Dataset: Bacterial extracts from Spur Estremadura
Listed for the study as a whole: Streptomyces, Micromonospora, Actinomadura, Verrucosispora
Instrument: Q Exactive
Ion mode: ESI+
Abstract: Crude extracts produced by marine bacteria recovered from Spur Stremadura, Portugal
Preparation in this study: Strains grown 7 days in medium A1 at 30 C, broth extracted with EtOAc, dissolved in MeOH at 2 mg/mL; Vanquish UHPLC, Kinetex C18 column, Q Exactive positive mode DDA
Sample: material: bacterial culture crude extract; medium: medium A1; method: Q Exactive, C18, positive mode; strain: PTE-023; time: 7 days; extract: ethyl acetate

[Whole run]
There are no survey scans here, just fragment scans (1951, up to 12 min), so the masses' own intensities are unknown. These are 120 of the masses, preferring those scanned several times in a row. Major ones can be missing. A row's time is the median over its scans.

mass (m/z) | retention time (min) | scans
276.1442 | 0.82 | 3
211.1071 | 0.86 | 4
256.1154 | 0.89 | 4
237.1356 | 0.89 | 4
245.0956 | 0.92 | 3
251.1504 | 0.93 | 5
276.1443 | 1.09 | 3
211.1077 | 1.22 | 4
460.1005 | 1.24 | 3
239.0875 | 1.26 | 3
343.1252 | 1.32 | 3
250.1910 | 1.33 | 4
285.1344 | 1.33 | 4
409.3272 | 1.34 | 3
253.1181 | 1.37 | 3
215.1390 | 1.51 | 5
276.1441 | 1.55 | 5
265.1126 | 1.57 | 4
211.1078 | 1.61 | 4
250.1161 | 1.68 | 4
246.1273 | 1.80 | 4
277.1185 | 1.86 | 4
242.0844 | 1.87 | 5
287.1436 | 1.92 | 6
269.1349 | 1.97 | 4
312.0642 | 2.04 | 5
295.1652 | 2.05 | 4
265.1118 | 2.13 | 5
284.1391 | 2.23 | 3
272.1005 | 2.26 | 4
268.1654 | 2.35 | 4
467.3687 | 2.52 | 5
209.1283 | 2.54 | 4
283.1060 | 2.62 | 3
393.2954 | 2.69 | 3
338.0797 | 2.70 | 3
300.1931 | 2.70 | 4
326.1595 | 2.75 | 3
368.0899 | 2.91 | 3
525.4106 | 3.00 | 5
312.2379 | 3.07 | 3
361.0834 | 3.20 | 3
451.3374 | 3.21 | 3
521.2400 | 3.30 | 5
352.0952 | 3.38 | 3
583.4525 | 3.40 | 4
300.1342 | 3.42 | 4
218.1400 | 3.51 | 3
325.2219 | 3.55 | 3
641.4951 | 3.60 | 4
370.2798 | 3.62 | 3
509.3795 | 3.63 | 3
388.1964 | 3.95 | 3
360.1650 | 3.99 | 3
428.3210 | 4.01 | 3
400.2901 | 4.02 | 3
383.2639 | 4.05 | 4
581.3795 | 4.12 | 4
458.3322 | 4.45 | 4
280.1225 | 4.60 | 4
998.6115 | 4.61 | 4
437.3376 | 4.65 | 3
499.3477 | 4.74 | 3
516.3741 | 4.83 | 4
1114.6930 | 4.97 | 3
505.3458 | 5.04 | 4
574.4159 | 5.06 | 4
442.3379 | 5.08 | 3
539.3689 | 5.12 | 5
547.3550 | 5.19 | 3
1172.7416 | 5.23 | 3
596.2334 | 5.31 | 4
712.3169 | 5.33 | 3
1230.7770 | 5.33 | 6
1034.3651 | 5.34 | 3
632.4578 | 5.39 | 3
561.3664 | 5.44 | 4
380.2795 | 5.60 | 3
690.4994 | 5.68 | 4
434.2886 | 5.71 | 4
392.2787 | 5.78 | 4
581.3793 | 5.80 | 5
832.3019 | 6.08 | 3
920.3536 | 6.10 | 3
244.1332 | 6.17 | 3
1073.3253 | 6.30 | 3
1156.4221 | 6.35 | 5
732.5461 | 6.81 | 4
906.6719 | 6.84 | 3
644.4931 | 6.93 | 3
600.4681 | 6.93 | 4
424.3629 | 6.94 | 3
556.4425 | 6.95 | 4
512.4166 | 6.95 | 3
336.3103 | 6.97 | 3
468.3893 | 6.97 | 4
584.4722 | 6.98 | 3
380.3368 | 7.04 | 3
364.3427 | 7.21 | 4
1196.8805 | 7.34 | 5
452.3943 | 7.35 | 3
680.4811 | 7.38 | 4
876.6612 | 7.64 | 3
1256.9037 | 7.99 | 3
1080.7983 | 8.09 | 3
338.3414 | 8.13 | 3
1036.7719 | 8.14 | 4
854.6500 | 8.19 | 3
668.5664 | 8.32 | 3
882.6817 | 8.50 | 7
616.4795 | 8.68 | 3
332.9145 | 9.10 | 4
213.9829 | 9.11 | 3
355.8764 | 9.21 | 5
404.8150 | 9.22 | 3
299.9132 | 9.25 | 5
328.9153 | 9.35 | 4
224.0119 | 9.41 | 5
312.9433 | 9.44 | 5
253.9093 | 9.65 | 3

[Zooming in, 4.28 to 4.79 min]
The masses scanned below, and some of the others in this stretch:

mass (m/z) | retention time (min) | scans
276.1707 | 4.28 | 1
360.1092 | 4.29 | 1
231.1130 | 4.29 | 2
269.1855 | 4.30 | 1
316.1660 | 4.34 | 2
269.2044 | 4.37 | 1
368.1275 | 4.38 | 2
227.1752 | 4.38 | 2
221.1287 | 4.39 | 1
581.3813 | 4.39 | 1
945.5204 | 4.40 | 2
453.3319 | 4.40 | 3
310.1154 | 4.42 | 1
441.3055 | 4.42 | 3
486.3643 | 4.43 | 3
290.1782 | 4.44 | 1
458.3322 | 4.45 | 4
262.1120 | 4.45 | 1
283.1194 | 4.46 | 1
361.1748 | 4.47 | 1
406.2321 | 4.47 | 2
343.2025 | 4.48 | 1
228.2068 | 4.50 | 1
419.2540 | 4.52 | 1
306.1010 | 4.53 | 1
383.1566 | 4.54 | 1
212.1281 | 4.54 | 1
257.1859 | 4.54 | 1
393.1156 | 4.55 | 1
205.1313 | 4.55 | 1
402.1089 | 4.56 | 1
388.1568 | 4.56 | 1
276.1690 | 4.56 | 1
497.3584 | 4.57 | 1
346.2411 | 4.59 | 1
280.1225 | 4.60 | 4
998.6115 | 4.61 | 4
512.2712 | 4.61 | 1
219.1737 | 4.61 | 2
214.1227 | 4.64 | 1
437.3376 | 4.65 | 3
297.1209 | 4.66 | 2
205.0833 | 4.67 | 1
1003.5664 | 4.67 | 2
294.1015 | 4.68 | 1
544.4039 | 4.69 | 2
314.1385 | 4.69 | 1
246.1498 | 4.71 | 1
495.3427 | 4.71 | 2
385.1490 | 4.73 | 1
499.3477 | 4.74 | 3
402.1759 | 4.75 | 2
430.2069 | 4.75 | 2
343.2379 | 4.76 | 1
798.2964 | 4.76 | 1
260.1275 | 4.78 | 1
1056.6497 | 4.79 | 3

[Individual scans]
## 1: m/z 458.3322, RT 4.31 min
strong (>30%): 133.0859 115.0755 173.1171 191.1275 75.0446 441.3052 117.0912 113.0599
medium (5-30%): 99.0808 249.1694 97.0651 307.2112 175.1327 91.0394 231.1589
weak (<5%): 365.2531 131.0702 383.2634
Ion C21H48NO9+, likely [M+NH4]+ of C21H44O9; structure open. Confidence 0.99. Class: Organooxygen compounds.
Assigned peaks: m/z 75.0446 C3H7O2+ | m/z 91.0394 C3H7O3+ | m/z 97.0651 C6H9O+ | m/z 99.0808 C6H11O+ | m/z 113.0599 C6H9O2+ | m/z 115.0755 C6H11O2+ | m/z 117.0912 C6H13O2+ | m/z 131.0702 C6H11O3+ | m/z 133.0859 C6H13O3+ | m/z 173.1171 C9H17O3+ | m/z 175.1327 C9H19O3+ | m/z 191.1275 C9H19O4+ | m/z 231.1589 C12H23O4+ | m/z 249.1694 C12H25O5+ | m/z 365.2531 C18H37O7+ | m/z 383.2634 C18H39O8+ (loss of C3H9NO) | m/z 441.3052 C21H45O9+ (loss of NH3)

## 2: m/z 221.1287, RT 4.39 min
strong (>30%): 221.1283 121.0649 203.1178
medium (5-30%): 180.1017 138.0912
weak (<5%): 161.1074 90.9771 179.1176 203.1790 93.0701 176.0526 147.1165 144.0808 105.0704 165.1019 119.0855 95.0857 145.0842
Ion formula C12H17N2O2+; adduct and structure open. Confidence 0.96.
Assigned peaks: m/z 93.0701 C7H9+ | m/z 121.0649 C8H9O+ | m/z 138.0912 C8H12NO+ (loss of C4H5NO) | m/z 161.1074 C10H13N2+ (loss of C2H4O2) | m/z 179.1176 C10H15N2O+ (loss of C2H2O) | m/z 180.1017 C10H14NO2+ (loss of C2H3N) | m/z 203.1178 C12H15N2O+ (loss of H2O) | m/z 221.1283 precursor

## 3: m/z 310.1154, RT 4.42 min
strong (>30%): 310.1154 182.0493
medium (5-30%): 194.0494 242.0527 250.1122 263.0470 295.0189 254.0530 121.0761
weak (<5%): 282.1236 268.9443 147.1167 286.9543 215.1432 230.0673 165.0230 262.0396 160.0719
Ion formula probably C13H20N5S2+. Confidence 0.63.
Chance of each structure for C13H19N5S2 [M+H]+: CC1(C)CCN(c2nc(NN)nc3sccc23)CCS1, p=0.44 | something else, p=0.56
Assigned peaks: m/z 121.0761 C7H9N2+ | m/z 165.0230 C6H5N4S+ | m/z 182.0493 C6H8N5S+ | m/z 194.0494 C7H8N5S+ | m/z 215.1432 C13H17N3+• | m/z 242.0527 C8H12N5S2+ (loss of C5H8) | m/z 250.1122 C11H16N5S+ (loss of C2H4S) | m/z 254.0530 C9H12N5S2+ (loss of C4H8) | m/z 310.1154 precursor

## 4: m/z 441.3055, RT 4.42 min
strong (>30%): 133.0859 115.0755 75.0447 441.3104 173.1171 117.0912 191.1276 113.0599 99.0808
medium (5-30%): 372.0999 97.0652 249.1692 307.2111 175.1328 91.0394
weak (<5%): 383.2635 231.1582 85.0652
Comes out with scan 1, and the two masses fit one molecule, C21H44O9, as [M+NH4]+ there and [M+H]+ here. Going by this scan only: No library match. Tentative formulas, best first: C21H45O9+ 0.67. Top candidate: [M+H]+ of C21H44O9. Assuming C21H45O9+: fragment formulas: 383.2635 C18H39O8+, 307.2111 C15H31O6+, 249.1692 C12H25O5+, 231.1582 C12H23O4+, 191.1276 C9H19O4+, 175.1328 C9H19O3+, 173.1171 C9H17O3+, 133.0859 C6H13O3+, 117.0912 C6H13O2+, 115.0755 C6H11O2+, 113.0599 C6H9O2+, 99.0808 C6H11O+, 97.0652 C6H9O+, 91.0394 C3H7O3+, 75.0447 C3H7O2+.

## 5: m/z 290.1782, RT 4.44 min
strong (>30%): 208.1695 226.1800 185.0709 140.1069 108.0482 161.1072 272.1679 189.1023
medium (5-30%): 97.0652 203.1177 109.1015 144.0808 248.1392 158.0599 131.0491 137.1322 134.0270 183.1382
Ion formula probably C14H28NO3S+. Confidence 0.60.
Assigned peaks: m/z 97.0652 C6H9O+ | m/z 108.0482 C3H10NOS+ | m/z 109.1015 C8H13+ | m/z 131.0491 C9H7O+ | m/z 134.0270 C4H8NO2S+ | m/z 137.1322 C10H17+ | m/z 140.1069 C8H14NO+ | m/z 144.0808 C10H10N+ | m/z 183.1382 C11H19O2+ | m/z 208.1695 C13H22NO+ | m/z 226.1800 C13H24NO2+ (loss of CH4OS) | m/z 272.1679 C14H26NO2S+ (loss of H2O)

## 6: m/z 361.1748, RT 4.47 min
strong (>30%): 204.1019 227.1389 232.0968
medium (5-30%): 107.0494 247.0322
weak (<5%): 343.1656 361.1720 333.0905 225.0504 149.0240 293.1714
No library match. Tentative formulas, best first: C19H25N2O5+ 0.54. Top candidate: [M+H]+ of C19H24N2O5. Assuming C19H25N2O5+: assigned product ions: 232.0968 C13H14NO3+, 227.1389 C11H19N2O3+, 204.1019 C12H14NO2+, 107.0494 C7H7O+.

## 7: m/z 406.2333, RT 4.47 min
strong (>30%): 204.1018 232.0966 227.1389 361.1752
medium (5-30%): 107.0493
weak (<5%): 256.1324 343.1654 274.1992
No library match. Tentative formulas, best first: C21H32N3O5+ 0.59. Top candidate: [M+H]+ of C21H31N3O5. Assuming C21H32N3O5+: peaks explained: 361.1752 C19H25N2O5+, 256.1324 C16H18NO2+, 232.0966 C13H14NO3+, 227.1389 C11H19N2O3+, 204.1018 C12H14NO2+, 107.0493 C7H7O+. Mass differences fit C2H7N to 361.1752.

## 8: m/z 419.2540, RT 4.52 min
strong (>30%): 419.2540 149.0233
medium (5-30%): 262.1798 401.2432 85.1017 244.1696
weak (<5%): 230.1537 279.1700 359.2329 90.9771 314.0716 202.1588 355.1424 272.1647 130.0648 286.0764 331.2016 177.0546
Ion formula probably C23H35N2O5+. Confidence 0.84.
Assigned peaks: m/z 85.1017 C6H13+ | m/z 149.0233 C8H5O3+ | m/z 202.1588 C14H20N+ | m/z 230.1537 C15H20NO+ | m/z 244.1696 C16H22NO+ | m/z 262.1798 C16H24NO2+ | m/z 272.1647 C17H22NO2+ | m/z 279.1700 C15H23N2O3+ | m/z 359.2329 C21H31N2O3+ (loss of C2H4O2) | m/z 401.2432 C23H33N2O4+ (loss of H2O) | m/z 419.2540 precursor

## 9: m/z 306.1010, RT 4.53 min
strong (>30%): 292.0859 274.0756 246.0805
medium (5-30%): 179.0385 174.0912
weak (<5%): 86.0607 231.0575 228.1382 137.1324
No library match. Tentative formulas, best first: C12H20NO6S+ 0.71. Top candidate: [M+H]+ of C12H19NO6S. Assuming C12H20NO6S+: fragments: 292.0859 C11H18NO6S+, 274.0756 C11H16NO5S+, 246.0805 C10H16NO4S+, 179.0385 C6H11O4S+, 174.0912 C11H12NO+. Mass differences fit CH4O to 274.0756, C2H4O2 to 246.0805.

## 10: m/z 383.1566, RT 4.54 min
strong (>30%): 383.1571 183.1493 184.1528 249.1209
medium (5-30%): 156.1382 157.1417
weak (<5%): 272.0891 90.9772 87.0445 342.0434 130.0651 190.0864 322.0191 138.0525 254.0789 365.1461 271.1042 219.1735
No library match. Formula: undetermined. Fragments with one fitting formula: 130.0651 C9H8N+, 87.0445 C4H7O2+.

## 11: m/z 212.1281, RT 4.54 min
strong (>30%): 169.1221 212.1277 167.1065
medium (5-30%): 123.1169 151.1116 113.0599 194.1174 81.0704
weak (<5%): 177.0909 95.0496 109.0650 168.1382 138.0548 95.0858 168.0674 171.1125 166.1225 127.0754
Ion formula C11H18NO3+; adduct and structure open. Confidence 0.98.
Assigned peaks: m/z 81.0704 C6H9+ | m/z 95.0496 C6H7O+ | m/z 109.0650 C7H9O+ | m/z 113.0599 C6H9O2+ (loss of C5H9NO) | m/z 123.1169 C9H15+ (loss of C2H3NO3) | m/z 151.1116 C10H15O+ (loss of CH3NO2) | m/z 167.1065 C10H15O2+ (loss of CH3NO) | m/z 169.1221 C10H17O2+ (loss of HNCO) | m/z 177.0909 C11H13O2+ (loss of H2O + NH3) | m/z 194.1174 C11H16NO2+ (loss of H2O) | m/z 212.1277 precursor

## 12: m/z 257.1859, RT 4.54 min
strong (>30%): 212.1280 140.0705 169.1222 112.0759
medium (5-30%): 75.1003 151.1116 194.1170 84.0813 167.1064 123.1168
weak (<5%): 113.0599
Ion C13H25N2O3+, likely [M+H]+ of C13H24N2O3; structure open. Confidence 0.72.
Assigned peaks: m/z 84.0813 C5H10N+ | m/z 112.0759 C6H10NO+ | m/z 113.0599 C6H9O2+ | m/z 123.1168 C9H15+ | m/z 140.0705 C7H10NO2+ | m/z 151.1116 C10H15O+ | m/z 167.1064 C10H15O2+ (loss of C3H10N2O) | m/z 169.1222 C10H17O2+ (loss of C3H8N2O) | m/z 194.1170 C11H16NO2+ | m/z 212.1280 C11H18NO3+ (loss of C2H7N)

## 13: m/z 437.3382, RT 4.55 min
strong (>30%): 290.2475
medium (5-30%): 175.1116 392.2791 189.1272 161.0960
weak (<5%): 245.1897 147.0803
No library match. Tentative formulas, best first: C25H45N2O4+ 0.82. Top candidate: [M+H]+ of C25H44N2O4. Assuming C25H45N2O4+: assigned product ions: 392.2791 C23H38NO4+, 290.2475 C19H32NO+, 245.1897 C17H25O+, 189.1272 C13H17O+, 175.1116 C12H15O+, 161.0960 C11H13O+, 147.0803 C10H11O+.

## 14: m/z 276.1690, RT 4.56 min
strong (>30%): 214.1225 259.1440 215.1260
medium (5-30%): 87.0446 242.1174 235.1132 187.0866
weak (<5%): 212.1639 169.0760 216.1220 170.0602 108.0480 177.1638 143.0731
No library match. Formula: undetermined. Mass differences fit NH3 to 259.1440. Fragments with one fitting formula: 87.0446 C4H7O2+.

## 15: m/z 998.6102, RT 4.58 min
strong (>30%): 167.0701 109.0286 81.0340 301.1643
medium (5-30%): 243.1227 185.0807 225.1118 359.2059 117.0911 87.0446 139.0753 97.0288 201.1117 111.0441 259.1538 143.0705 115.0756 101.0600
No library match. Formula: undetermined. Fragments with one fitting formula: 115.0756 C6H11O2+, 109.0286 C6H5O2+, 101.0600 C5H9O2+, 97.0288 C5H5O2+, 87.0446 C4H7O2+, 81.0340 C5H5O+.

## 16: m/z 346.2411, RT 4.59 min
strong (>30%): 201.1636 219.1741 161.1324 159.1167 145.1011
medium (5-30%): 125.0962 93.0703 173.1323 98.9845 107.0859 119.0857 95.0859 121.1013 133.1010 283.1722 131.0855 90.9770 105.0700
Ion formula probably C18H36NO3S+. Confidence 0.58.
Assigned peaks: m/z 93.0703 C7H9+ | m/z 95.0859 C7H11+ | m/z 105.0700 C8H9+ | m/z 107.0859 C8H11+ | m/z 119.0857 C9H11+ | m/z 121.1013 C9H13+ | m/z 125.0962 C8H13O+ | m/z 131.0855 C10H11+ | m/z 133.1010 C10H13+ | m/z 145.1011 C11H13+ | m/z 159.1167 C12H15+ | m/z 161.1324 C12H17+ | m/z 173.1323 C13H17+ | m/z 201.1636 C15H21+ | m/z 219.1741 C15H23O+ | m/z 283.1722 C16H27O2S+

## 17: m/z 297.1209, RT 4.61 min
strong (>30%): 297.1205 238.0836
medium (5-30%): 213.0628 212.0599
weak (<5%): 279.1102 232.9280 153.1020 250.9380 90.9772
Ion C15H18N2NaO3+, likely [M+Na]+ of C15H18N2O3; structure open. This ion alone may not settle the call. Confidence 0.81.
Assigned peaks: m/z 213.0628 C10H10N2NaO2+ (loss of C5H8O) | m/z 238.0836 C13H13NNaO2+ (loss of C2H5NO) | m/z 279.1102 C15H16N2NaO2+ (loss of H2O) | m/z 297.1205 precursor

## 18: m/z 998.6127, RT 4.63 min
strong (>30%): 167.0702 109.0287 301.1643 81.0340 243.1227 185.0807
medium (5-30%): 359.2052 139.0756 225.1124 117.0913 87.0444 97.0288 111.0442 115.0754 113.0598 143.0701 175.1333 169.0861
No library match. Formula: undetermined. Fragments with one fitting formula: 117.0913 C6H13O2+, 109.0287 C6H5O2+, 97.0288 C5H5O2+, 87.0444 C4H7O2+, 81.0340 C5H5O+.

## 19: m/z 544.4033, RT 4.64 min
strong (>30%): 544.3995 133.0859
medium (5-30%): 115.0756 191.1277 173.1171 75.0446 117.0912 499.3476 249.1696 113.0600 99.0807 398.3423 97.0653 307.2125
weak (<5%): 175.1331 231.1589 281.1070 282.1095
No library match. Formula: undetermined. Mass differences fit C2H7N to 499.3476. Fragments with one fitting formula: 113.0600 C6H9O2+, 99.0807 C6H11O+, 97.0653 C6H9O+, 75.0446 C3H7O2+.

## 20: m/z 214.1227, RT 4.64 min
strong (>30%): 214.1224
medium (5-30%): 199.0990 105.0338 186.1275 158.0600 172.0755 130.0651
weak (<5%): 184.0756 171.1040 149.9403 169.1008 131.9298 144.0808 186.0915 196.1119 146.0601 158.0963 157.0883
Formula only (level 4): ion C14H16NO+; adduct uncertain.
Assigned peaks: m/z 105.0338 C7H5O+ | m/z 130.0651 C9H8N+ (loss of C5H8O) | m/z 144.0808 C10H10N+ (loss of C4H6O) | m/z 146.0601 C9H8NO+ (loss of C5H8) | m/z 158.0600 C10H8NO+ (loss of C4H8) | m/z 158.0963 C11H12N+ (loss of C3H4O) | m/z 169.1008 C13H13+ (loss of CH3NO) | m/z 171.1040 C12H13N+• | m/z 172.0755 C11H10NO+ (loss of C3H6) | m/z 184.0756 C12H10NO+ (loss of C2H6) | m/z 186.0915 C12H12NO+ (loss of C2H4) | m/z 186.1275 C13H16N+ (loss of CO) | m/z 196.1119 C14H14N+ (loss of H2O) | m/z 199.0990 C13H13NO+• | m/z 214.1224 precursor

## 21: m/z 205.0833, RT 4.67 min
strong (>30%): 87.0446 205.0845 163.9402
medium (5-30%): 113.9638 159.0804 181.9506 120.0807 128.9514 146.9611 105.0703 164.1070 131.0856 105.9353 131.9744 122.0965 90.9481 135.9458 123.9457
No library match. Formula: undetermined. Fragments with one fitting formula: 105.0703 C8H9+, 87.0446 C4H7O2+.

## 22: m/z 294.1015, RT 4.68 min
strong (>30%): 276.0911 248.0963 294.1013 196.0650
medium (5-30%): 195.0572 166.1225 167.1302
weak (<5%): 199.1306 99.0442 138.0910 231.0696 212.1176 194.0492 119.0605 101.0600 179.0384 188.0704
Ion C12H16N5O2S+, likely [M+H]+ of C12H15N5O2S; structure open. Confidence 0.74.
Chance of each structure for C12H15N5O2S [M+H]+: CSc1nc(NCC=C(C)C(=O)O)c2ncn(C)c2n1 (in silico), p=0.15 | something else, p=0.85
Assigned peaks: m/z 99.0442 C5H7O2+ | m/z 138.0910 C8H12NO+ | m/z 166.1225 C10H16NO+ | m/z 195.0572 C7H9N5S+• | m/z 196.0650 C7H10N5S+ (loss of C5H6O2) | m/z 248.0963 C11H14N5S+ (loss of CH2O2) | m/z 276.0911 C12H14N5OS+ (loss of H2O) | m/z 294.1013 precursor

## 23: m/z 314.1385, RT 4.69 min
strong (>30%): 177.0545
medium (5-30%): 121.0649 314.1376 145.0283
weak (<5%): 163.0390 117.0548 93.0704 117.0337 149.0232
[M+H]+, C18H19NO4, COc1cc(C=CC(=O)NCCc2ccc(O)cc2)ccc1O, feruloyltyramine [level 2]. Class: Phenols.
Assigned peaks: m/z 93.0704 C7H9+ | m/z 117.0337 C8H5O+ | m/z 121.0649 C8H9O+ (*CCc1ccc(O)cc1) | m/z 145.0283 C9H5O2+ | m/z 177.0545 C10H9O3+ feruloyl acylium | m/z 314.1376 precursor

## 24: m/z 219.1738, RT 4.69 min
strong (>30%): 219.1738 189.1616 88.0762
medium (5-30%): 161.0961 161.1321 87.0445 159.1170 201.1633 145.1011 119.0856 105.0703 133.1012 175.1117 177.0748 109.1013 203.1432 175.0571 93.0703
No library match. Formula: undetermined. Mass differences fit H2O to 201.1633. Fragments with one fitting formula: 161.1321 C12H17+, 159.1170 C12H15+, 145.1011 C11H13+, 133.1012 C10H13+, 119.0856 C9H11+, 109.1013 C8H13+, 105.0703 C8H9+, 93.0703 C7H9+.

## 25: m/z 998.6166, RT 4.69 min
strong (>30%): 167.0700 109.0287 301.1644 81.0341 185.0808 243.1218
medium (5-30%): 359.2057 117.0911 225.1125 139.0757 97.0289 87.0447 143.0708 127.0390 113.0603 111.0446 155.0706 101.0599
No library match. Formula: undetermined. Fragments with one fitting formula: 143.0708 C7H11O3+, 113.0603 C6H9O2+, 111.0446 C6H7O2+, 109.0287 C6H5O2+, 101.0599 C5H9O2+, 97.0289 C5H5O2+, 87.0447 C4H7O2+, 81.0341 C5H5O+.

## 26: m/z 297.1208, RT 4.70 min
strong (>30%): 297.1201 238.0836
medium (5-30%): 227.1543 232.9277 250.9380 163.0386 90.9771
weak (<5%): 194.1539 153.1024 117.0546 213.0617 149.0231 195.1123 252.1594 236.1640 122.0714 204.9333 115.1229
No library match. Tentative formulas, best first: C12H17N4O5+ 0.25. Fragments with one fitting formula: 117.0546 C5H9O3+.

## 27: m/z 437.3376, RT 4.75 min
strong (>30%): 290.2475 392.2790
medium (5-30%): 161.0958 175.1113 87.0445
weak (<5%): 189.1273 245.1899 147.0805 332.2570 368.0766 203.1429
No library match. Tentative formulas, best first: C25H45N2O4+ 0.73. Top candidate: [M+H]+ of C25H44N2O4. Assuming C25H45N2O4+: assigned product ions: 392.2790 C23H38NO4+, 290.2475 C19H32NO+, 245.1899 C17H25O+, 189.1273 C13H17O+, 175.1113 C12H15O+, 161.0958 C11H13O+, 87.0445 C4H7O2+. Mass differences fit C2H7N to 392.2790.

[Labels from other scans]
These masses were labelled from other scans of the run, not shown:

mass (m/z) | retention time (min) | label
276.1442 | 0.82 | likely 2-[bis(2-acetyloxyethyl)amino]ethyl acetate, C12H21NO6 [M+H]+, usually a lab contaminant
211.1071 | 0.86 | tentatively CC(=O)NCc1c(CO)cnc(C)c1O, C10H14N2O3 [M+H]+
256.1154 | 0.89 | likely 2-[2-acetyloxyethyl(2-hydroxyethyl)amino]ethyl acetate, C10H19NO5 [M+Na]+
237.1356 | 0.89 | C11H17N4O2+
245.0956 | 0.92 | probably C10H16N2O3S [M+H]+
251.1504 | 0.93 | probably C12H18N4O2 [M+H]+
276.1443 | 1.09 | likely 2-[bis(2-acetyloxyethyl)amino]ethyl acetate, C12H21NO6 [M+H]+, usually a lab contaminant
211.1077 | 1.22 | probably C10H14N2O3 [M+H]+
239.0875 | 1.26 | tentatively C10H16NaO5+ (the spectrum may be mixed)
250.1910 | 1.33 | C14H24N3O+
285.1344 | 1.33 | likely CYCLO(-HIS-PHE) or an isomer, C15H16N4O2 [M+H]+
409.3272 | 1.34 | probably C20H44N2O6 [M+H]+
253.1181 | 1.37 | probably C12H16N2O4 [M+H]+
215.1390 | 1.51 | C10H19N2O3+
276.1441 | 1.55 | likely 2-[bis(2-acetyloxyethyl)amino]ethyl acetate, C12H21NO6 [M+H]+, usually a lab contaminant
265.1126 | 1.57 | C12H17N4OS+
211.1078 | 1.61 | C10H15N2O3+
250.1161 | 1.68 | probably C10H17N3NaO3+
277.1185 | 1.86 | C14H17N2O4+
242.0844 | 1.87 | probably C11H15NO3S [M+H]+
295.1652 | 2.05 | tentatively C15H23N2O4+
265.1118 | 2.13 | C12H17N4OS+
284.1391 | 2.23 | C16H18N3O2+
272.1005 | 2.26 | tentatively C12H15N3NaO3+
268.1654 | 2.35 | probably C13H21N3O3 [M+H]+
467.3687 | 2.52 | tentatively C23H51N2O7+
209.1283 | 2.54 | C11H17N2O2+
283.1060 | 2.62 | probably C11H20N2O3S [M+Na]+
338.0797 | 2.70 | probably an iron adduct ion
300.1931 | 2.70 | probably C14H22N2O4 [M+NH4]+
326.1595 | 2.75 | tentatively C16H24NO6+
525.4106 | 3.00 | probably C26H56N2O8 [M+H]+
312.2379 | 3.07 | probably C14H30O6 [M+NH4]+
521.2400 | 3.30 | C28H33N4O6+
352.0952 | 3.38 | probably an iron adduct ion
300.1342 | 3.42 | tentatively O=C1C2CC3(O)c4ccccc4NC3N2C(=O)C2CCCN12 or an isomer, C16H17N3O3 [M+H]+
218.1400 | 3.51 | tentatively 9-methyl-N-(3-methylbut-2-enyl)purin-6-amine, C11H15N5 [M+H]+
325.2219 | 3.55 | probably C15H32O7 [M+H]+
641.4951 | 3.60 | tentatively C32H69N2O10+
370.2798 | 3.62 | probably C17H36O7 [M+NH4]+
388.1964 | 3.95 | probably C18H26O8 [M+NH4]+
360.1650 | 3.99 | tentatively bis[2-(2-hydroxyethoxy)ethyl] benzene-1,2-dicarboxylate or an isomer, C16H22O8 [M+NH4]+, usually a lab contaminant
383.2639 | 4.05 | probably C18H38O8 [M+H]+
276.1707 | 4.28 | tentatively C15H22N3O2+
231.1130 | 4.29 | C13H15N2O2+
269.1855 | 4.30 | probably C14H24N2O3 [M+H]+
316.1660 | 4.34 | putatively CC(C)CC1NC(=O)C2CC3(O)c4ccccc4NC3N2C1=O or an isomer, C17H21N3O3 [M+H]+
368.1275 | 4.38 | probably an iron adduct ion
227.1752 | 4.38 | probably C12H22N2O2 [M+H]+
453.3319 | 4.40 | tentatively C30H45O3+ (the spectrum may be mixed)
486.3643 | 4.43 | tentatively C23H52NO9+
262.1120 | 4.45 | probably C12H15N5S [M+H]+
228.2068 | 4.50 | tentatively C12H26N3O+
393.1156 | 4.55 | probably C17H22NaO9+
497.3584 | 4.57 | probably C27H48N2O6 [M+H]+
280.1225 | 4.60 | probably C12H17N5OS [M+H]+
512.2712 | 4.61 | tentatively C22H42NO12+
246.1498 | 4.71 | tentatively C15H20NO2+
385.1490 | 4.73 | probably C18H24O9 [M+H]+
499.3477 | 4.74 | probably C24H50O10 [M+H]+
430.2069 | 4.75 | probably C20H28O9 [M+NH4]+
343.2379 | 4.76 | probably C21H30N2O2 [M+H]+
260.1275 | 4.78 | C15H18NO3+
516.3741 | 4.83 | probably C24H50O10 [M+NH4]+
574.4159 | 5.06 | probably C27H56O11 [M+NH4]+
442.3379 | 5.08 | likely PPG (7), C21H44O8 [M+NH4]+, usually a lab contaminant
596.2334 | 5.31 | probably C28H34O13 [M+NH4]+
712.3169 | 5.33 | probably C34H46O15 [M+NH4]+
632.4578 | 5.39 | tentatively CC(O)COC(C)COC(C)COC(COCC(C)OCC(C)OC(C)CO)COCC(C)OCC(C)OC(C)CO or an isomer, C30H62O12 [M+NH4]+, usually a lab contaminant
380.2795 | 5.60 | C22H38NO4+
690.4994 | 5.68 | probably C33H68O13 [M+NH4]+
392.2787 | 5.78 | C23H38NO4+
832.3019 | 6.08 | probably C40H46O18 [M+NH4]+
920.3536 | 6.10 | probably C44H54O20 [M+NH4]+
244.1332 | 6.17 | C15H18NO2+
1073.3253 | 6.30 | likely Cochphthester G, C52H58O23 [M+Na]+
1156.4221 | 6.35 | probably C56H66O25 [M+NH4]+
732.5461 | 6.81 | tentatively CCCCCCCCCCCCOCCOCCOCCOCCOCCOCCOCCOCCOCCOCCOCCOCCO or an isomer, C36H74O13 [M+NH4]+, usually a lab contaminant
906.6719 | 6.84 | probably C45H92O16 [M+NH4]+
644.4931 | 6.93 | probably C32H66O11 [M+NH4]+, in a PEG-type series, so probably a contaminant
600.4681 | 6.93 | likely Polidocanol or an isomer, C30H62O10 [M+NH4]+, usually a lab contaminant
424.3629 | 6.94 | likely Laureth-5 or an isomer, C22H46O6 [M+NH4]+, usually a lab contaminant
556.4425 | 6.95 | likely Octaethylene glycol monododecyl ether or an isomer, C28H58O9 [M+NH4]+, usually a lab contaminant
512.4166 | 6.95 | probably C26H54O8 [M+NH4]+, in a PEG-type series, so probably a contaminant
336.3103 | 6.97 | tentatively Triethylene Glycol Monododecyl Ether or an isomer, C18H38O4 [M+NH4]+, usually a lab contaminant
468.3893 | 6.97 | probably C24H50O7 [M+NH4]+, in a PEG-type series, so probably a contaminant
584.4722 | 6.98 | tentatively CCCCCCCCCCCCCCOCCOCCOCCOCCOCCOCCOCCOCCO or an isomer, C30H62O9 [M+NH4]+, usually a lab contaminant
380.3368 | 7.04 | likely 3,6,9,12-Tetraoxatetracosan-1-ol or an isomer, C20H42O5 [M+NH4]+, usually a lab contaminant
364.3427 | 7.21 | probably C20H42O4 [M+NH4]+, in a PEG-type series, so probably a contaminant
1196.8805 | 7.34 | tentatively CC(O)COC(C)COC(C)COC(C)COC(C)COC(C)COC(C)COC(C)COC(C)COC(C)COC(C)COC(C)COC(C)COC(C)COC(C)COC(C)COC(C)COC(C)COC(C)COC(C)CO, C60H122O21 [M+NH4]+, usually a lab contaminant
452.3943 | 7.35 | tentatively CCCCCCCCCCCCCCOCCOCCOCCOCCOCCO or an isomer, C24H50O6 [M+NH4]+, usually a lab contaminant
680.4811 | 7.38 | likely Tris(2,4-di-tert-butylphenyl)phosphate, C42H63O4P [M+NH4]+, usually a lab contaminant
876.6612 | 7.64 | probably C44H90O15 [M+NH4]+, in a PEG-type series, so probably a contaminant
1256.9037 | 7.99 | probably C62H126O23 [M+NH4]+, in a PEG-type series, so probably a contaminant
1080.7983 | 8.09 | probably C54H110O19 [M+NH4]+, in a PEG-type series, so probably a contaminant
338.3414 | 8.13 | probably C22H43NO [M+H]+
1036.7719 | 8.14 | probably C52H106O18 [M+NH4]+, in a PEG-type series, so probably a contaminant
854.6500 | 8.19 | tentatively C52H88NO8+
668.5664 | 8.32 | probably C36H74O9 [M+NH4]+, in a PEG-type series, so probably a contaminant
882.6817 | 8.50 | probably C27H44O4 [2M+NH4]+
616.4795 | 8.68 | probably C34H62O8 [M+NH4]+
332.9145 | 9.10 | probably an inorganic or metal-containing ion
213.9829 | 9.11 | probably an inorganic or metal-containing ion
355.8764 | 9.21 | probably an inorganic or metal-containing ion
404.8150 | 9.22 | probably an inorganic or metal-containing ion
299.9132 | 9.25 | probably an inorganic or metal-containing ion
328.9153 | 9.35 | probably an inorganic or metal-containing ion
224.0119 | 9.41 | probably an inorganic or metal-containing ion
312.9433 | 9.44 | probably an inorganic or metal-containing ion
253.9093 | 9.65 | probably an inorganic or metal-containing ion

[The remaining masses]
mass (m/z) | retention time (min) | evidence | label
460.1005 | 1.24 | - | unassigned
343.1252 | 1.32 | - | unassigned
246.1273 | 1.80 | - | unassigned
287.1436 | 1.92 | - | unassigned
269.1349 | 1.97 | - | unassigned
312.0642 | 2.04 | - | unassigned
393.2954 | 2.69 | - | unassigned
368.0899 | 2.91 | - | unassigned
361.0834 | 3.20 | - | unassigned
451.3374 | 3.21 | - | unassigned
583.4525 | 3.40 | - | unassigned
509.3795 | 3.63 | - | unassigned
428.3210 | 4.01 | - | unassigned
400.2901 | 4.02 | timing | probably [M+NH4]+ of the molecule that gives 383.2639 (C18H38O8)
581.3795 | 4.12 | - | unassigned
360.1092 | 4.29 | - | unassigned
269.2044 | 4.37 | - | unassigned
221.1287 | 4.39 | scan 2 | C12H17N2O2+
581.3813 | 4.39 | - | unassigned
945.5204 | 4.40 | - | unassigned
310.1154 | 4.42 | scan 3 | tentatively C13H20N5S2+
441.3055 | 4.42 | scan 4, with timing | probably [M+H]+ of the molecule that gives 458.3322 (C21H44O9)
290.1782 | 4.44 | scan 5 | tentatively C14H28NO3S+
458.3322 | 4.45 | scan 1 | probably C21H44O9 [M+NH4]+
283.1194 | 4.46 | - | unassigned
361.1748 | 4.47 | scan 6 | unassigned
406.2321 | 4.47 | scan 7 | unassigned
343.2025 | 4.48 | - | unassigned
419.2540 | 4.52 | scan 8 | tentatively C23H35N2O5+
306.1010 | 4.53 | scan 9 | unassigned
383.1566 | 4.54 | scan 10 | unassigned
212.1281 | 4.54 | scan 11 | C11H18NO3+
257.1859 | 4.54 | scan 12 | probably C13H24N2O3 [M+H]+
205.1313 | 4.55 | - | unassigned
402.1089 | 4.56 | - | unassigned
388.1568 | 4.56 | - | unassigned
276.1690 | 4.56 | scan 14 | unassigned
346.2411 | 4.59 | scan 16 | tentatively C18H36NO3S+
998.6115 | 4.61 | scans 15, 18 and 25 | unassigned
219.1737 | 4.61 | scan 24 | unassigned
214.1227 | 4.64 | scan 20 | C14H16NO+
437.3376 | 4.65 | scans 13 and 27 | unassigned
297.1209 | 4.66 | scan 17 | probably C15H18N2O3 [M+Na]+
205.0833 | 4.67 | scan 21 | unassigned
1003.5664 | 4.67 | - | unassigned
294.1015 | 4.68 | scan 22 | probably C12H15N5O2S [M+H]+
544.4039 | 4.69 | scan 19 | unassigned
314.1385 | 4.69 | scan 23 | putatively feruloyltyramine, C18H19NO4 [M+H]+
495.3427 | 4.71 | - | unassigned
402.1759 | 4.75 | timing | probably [M+NH4]+ of the molecule that gives 385.1490 (C18H24O9)
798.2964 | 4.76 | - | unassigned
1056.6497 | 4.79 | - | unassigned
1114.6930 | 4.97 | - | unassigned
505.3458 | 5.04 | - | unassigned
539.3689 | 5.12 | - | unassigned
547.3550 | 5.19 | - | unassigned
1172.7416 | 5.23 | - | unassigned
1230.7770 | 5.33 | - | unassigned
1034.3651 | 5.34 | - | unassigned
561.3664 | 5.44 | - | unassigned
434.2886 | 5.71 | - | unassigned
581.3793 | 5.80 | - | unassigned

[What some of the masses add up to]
- At 4.05 min, 2 masses probably come from one molecule, C18H38O8: 383.2639 [M+H]+ and 400.2901 [M+NH4]+.
- At 4.45 min, 2 masses probably come from one molecule, C21H44O9: 458.3322 [M+NH4]+ and 441.3055 [M+H]+.
- At 4.73 min, 2 masses probably come from one molecule, C18H24O9: 385.1490 [M+H]+ and 402.1759 [M+NH4]+.